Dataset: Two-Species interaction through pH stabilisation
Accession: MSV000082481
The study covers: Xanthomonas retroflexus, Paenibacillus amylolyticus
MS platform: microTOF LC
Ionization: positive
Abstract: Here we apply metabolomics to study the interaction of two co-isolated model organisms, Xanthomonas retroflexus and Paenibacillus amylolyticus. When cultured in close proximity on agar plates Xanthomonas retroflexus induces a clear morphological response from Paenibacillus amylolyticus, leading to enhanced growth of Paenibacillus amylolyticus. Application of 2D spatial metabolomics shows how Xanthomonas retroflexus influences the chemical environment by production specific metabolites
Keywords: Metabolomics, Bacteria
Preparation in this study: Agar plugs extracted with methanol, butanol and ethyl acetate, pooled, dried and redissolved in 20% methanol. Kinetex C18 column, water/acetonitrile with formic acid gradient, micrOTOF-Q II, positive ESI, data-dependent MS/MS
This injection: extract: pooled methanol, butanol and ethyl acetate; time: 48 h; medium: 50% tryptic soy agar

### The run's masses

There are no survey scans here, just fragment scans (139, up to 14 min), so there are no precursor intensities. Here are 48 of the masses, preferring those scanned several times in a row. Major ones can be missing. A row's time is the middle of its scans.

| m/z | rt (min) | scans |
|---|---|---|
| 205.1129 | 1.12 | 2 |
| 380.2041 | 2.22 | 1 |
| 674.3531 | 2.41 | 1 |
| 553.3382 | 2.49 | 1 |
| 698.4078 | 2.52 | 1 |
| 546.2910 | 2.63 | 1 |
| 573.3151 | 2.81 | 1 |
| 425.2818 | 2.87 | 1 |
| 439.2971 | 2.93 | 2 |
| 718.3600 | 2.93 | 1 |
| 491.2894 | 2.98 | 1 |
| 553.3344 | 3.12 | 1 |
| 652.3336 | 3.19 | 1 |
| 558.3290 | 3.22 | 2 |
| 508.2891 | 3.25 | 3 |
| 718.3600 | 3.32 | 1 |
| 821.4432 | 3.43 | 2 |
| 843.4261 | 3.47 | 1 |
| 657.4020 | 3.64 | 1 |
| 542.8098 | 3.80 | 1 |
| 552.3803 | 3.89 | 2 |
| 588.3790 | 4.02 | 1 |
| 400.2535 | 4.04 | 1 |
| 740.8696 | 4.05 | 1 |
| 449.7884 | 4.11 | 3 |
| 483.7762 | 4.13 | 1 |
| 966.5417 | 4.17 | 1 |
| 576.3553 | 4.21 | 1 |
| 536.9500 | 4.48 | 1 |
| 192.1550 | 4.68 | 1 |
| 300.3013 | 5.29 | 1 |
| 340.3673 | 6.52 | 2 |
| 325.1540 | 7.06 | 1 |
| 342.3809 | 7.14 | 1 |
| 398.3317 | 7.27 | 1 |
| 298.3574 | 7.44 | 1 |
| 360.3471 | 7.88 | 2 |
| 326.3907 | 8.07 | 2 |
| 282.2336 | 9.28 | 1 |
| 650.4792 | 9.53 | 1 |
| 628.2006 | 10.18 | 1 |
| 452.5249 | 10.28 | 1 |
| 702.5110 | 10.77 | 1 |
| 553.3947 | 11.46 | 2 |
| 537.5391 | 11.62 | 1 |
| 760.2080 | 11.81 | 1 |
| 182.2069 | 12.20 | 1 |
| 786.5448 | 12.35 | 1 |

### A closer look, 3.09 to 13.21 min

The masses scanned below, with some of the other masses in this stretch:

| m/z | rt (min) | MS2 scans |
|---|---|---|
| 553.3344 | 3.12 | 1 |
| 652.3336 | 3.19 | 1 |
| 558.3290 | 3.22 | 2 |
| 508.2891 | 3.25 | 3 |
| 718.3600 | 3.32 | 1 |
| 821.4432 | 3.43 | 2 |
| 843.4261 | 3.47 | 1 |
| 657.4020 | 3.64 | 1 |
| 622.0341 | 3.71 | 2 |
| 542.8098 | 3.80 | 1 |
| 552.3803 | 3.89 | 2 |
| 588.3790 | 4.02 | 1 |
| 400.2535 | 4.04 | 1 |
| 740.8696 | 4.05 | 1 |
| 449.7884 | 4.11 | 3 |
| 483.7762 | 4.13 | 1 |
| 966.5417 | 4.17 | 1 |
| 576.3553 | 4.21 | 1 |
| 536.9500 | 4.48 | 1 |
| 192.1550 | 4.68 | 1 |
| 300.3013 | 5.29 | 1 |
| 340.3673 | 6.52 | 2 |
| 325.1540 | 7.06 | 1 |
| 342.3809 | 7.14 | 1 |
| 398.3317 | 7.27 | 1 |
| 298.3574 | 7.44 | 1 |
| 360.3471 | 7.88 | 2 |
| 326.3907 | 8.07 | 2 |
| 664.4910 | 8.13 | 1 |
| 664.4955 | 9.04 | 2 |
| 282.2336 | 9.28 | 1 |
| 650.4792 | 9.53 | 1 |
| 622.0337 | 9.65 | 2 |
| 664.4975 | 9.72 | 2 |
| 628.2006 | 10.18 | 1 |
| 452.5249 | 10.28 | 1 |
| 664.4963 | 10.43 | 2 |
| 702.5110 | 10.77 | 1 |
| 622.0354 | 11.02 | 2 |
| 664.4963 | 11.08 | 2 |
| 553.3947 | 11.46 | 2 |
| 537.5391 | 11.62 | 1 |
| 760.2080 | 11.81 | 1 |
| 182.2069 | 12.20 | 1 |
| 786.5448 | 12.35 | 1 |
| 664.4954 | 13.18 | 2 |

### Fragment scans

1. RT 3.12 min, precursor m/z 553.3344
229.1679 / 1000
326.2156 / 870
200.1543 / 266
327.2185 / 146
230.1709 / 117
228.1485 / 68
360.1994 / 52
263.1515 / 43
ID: Ion C26H45N6O7+, likely [M+H]+ of C26H44N6O7; structure open. A better scan would help confirm this.
Fragment ions: m/z 229.1679 C10H21N4O2+
Possible structures for C26H44N6O7 [M+H]+ (probability): 6% CCC(C)C(NC(=O)C(N)CC(N)=O)C(=O)N1CCCC1C(=O)N1CCCC1C(=O)NC(CC(C)C)C(=O)O; 5% CC(C)CC(NC(=O)C1CCCN1C(=O)C1CCCN1C(=O)C(NC(=O)C(N)CCC(N)=O)C(C)C)C(=O)O (in silico); 3% CCC(C)C(NC(=O)C1CCCN1C(=O)C1CCCN1C(=O)C(NC(=O)C(N)CC(N)=O)C(C)CC)C(=O)O (in silico); 86% something else

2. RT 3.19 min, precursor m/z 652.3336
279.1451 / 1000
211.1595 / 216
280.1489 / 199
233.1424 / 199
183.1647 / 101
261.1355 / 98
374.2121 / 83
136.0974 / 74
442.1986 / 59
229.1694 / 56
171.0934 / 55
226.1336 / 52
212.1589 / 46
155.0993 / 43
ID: Ion C34H46N5O8+, likely [M+H]+ of C34H45N5O8; structure open. A better scan would help confirm this.
Fragment ions: m/z 171.0934 C11H11N2+; m/z 136.0974 C5H14NO3+
Possible structures for C34H45N5O8 [M+H]+ (probability): 20% CC(C)CC(N)C(=O)N1CCCC1C(=O)NC(Cc1ccc(O)cc1)C(=O)N1CCCC1C(=O)NC(Cc1ccc(O)cc1)C(=O)O; 4% CCC(C)C(N)C(=O)N1CCCC1C(=O)NC(Cc1ccc(O)cc1)C(=O)N1CCCC1C(=O)NC(Cc1ccc(O)cc1)C(=O)O (in silico); 76% something else

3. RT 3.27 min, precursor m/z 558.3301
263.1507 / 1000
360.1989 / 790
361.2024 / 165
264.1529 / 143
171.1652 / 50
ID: Likely CC(C)C(N)C(=O)NC(C(=O)N1CCCC1C(=O)N1CCCC1C(=O)NC(Cc1ccccc1)C(=O)O)C(C)C or a close isomer (C29H43N5O6, [M+H]+). Class: Polypeptides. A better scan would help confirm this.

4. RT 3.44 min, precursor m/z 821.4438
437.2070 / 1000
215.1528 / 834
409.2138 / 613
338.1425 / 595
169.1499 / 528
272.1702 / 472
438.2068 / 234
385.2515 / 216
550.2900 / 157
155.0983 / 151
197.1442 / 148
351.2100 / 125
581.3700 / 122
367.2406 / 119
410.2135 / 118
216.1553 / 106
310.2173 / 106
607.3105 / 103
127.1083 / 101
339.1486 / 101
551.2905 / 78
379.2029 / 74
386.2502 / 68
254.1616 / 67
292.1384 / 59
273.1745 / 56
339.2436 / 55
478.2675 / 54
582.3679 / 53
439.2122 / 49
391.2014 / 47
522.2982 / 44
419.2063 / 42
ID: Ion C38H61N8O12+, likely [M+H]+ of C38H60N8O12; structure open. A better scan would help confirm this.
Possible structures for C38H60N8O12 [M+H]+ (probability): 16% CC(C)CC(NC(=O)C(NC(=O)C1CCCN1C(=O)C(CCC(=O)O)NC(=O)C1CCC(=O)N1)C(C)C)C(=O)NCC(=O)N1CCCC1C(=O)NC(C(=O)O)C(C)C (in silico); 84% something else

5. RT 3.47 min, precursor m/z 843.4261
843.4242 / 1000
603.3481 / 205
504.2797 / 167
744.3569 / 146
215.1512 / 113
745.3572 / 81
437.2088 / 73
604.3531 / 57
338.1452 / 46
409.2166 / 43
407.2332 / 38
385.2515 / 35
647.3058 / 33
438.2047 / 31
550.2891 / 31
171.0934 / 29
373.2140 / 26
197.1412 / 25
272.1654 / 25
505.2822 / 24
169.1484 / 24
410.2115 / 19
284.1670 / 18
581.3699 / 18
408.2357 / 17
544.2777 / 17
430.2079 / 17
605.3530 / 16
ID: Appears at about the same time as scan 4, and the two masses fit one molecule, C38H60N8O12, as [M+H]+ there and [M+Na]+ here. So this ion is probably C38H60N8NaO12+.
Fragment ions: m/z 843.4242 precursor; m/z 197.1412 C9H17N4O+; m/z 171.0934 C11H11N2+

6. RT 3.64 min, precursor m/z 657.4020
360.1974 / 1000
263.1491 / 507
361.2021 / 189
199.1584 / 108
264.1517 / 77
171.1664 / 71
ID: Likely CC(C)C(N)C(=O)NC(C(=O)NC(C(=O)N1CCCC1C(=O)N1CCCC1C(=O)NC(Cc1ccccc1)C(=O)O)C(C)C)C(C)C or a close isomer (C34H52N6O7, [M+H]+).

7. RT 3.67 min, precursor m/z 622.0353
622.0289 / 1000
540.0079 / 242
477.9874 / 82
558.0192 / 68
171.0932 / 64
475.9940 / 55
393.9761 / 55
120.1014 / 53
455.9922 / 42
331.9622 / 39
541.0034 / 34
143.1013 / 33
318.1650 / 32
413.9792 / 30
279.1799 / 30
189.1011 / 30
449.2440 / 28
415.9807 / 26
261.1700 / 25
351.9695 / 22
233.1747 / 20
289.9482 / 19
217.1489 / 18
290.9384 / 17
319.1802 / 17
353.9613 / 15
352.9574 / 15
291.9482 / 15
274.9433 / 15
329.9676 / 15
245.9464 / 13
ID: Likely inorganic or metal-containing ion. A better scan would help confirm this.

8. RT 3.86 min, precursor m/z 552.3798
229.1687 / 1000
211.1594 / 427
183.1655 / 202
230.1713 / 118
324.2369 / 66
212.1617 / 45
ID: Ion C28H50N5O6+, likely [M+H]+ of C28H49N5O6; structure open. A better scan would help confirm this.
Fragment ions: m/z 324.2369 C15H34NO6+
Possible structures for C28H49N5O6 [M+H]+ (probability): 13% CCC(C)C(N)C(=O)N1CCCC1C(=O)NC(C(=O)N1CCCC1C(=O)NC(C(=O)O)C(C)CC)C(C)CC (in silico); 4% CC(C)CC(N)C(=O)N1CCCC1C(=O)NC(CC(C)C)C(=O)N1CCCC1C(=O)NC(CC(C)C)C(=O)O; 83% something else

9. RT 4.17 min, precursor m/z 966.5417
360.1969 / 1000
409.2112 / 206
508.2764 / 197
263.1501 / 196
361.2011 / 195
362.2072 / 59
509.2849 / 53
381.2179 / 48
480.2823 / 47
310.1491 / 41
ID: Tentative composition C48H72N9O12+. A better scan would help confirm this.

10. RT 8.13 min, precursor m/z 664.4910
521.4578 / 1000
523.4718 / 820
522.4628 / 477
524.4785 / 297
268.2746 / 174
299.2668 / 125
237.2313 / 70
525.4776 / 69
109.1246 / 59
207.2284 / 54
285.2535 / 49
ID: Likely the lipid PE 30:0 (C35H70NO8P, [M+H]+). A better scan would help confirm this.
Fragment ions: m/z 523.4718 C33H63O4+; m/z 521.4578 C33H61O4+

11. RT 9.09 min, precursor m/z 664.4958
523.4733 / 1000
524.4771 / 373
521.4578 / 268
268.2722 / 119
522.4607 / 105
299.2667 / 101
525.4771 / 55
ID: Tentative composition C35H71NO8P+. A better scan would help confirm this.
Fragment ions: m/z 523.4733 C33H63O4+; m/z 521.4578 C33H61O4+

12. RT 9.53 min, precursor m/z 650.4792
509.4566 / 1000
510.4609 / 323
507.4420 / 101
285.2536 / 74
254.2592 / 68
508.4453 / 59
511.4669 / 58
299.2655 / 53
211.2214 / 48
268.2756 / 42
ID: Tentative composition C34H69NO8P+. Class: Glycerophospholipids. A better scan would help confirm this.
Fragment ions: m/z 509.4566 C32H61O4+; m/z 507.4420 C32H59O4+

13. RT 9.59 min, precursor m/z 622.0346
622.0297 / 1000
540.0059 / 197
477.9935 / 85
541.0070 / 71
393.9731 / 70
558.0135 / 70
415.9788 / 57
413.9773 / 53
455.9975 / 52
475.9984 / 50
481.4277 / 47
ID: Likely inorganic or metal-containing ion. A better scan would help confirm this.

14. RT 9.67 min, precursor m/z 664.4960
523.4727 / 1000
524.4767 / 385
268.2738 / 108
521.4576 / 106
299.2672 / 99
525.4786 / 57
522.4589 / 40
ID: Tentative composition C35H71NO8P+. A better scan would help confirm this.
Fragment ions: m/z 523.4727 C33H63O4+; m/z 521.4576 C33H61O4+

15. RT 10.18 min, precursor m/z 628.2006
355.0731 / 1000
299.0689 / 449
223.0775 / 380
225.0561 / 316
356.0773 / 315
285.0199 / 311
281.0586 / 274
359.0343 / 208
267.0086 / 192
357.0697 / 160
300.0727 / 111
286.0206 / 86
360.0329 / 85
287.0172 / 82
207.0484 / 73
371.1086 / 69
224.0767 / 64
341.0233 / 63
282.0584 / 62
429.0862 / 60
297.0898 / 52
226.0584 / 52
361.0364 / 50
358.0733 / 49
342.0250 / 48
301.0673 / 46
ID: Likely siloxane background ion. A better scan would help confirm this.

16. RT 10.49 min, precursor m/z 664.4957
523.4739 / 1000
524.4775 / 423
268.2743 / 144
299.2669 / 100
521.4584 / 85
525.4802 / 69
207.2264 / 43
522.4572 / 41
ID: Tentative composition C35H71NO8P+. Class: Glycerophospholipids. A better scan would help confirm this.
Fragment ions: m/z 523.4739 C33H63O4+; m/z 522.4572 C32H60NO4+; m/z 521.4584 C33H61O4+

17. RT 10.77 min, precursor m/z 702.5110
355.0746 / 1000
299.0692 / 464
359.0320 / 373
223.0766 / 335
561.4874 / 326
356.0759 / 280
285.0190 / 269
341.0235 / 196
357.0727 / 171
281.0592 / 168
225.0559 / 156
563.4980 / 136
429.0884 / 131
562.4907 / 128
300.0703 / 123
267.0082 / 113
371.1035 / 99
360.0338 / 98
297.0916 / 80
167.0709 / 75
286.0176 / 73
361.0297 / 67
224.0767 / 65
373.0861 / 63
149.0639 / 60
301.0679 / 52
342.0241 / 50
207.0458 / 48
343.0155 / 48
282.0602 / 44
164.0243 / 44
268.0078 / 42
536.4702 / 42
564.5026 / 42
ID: Tentative composition C38H73NO8P+. A better scan would help confirm this.

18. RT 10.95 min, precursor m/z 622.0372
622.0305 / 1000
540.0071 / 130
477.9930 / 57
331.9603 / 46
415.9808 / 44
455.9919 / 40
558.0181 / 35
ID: Likely inorganic or metal-containing ion. A better scan would help confirm this.

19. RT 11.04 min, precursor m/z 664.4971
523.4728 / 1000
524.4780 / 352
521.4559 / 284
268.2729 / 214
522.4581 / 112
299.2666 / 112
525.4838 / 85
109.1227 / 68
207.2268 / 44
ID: Tentative composition C35H71NO8P+. A better scan would help confirm this.
Fragment ions: m/z 523.4728 C33H63O4+

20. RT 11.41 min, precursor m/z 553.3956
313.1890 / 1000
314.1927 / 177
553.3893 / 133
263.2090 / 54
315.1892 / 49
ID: Tentative composition C30H58NaO5S+. A better scan would help confirm this. Some main peaks are unassigned, so the spectrum may be mixed.

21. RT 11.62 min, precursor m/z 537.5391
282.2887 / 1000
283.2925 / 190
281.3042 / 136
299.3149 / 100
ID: Tentative composition C34H69N2O2+. A better scan would help confirm this. Some main peaks are unassigned, so the spectrum may be mixed.

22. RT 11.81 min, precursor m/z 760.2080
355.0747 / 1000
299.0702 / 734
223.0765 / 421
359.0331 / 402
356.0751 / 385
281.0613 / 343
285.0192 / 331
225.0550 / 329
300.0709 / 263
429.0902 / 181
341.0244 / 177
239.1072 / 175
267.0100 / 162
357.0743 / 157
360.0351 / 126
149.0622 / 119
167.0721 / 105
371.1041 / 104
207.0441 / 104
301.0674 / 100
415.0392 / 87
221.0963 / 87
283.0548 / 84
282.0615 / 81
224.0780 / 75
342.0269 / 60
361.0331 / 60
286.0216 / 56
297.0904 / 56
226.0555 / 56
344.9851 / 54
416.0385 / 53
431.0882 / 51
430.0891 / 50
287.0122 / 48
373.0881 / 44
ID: Likely siloxane background ion. A better scan would help confirm this.

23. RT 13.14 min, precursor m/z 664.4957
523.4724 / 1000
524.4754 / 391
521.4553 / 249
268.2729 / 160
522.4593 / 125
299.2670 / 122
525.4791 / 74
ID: Tentative composition C35H71NO8P+. A better scan would help confirm this.
Fragment ions: m/z 523.4724 C33H63O4+

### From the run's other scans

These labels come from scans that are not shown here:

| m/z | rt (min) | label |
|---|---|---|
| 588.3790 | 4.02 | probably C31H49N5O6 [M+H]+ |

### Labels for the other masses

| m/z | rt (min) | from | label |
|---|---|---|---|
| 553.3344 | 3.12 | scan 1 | probably C26H44N6O7 [M+H]+ |
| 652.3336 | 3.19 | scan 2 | probably C34H45N5O8 [M+H]+ |
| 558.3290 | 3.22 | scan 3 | likely CC(C)C(N)C(=O)NC(C(=O)N1CCCC1C(=O)N1CCCC1C(=O)NC(Cc1ccccc1)C(=O)O)C(C)C or an isomer, C29H43N5O6 [M+H]+ |
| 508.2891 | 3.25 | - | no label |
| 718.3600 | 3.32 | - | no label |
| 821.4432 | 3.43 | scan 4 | probably C38H60N8O12 [M+H]+ |
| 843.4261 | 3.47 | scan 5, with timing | probably [M+Na]+ of the molecule that gives 821.4432 (C38H60N8O12) |
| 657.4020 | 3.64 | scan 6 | likely CC(C)C(N)C(=O)NC(C(=O)NC(C(=O)N1CCCC1C(=O)N1CCCC1C(=O)NC(Cc1ccccc1)C(=O)O)C(C)C)C(C)C or an isomer, C34H52N6O7 [M+H]+ |
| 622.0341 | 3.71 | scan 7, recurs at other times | probably an inorganic or metal-containing ion (perhaps background, or a peak's tail) |
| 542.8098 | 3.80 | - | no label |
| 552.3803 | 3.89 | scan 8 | probably C28H49N5O6 [M+H]+ |
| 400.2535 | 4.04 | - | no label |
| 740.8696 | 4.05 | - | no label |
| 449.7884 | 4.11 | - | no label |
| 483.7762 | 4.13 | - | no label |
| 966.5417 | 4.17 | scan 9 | tentatively C48H72N9O12+ |
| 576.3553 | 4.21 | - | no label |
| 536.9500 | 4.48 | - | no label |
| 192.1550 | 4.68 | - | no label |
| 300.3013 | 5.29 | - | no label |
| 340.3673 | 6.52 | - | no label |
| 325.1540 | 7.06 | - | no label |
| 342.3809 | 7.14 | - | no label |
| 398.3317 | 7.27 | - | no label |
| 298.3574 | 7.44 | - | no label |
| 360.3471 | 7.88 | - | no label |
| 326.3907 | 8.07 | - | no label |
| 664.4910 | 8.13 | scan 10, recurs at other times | likely PE 30:0, C35H70NO8P [M+H]+ (perhaps background, or a peak's tail) |
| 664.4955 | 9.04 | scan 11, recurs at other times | tentatively C35H71NO8P+ (perhaps background, or a peak's tail) |
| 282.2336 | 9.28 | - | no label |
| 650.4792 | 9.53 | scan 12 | tentatively C34H69NO8P+ |
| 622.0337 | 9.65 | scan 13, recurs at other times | probably an inorganic or metal-containing ion (perhaps background, or a peak's tail) |
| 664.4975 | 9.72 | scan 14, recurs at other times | tentatively C35H71NO8P+ (perhaps background, or a peak's tail) |
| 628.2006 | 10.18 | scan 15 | probably a siloxane background ion |
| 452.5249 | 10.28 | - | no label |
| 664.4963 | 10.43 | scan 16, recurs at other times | tentatively C35H71NO8P+ (perhaps background, or a peak's tail) |
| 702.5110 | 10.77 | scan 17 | tentatively C38H73NO8P+ |
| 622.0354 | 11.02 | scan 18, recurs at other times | probably an inorganic or metal-containing ion (perhaps background, or a peak's tail) |
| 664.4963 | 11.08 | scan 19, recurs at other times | tentatively C35H71NO8P+ (perhaps background, or a peak's tail) |
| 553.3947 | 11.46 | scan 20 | tentatively C30H58NaO5S+ (the spectrum may be mixed) |
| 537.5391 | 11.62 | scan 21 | tentatively C34H69N2O2+ (the spectrum may be mixed) |
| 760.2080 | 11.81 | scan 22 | probably a siloxane background ion |
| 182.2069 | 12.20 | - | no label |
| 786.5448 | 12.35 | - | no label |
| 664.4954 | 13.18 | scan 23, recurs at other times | tentatively C35H71NO8P+ (perhaps background, or a peak's tail) |

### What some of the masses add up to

- At 3.43 min, 2 masses probably come from one molecule, C38H60N8O12: 821.4432 [M+H]+ and 843.4261 [M+Na]+.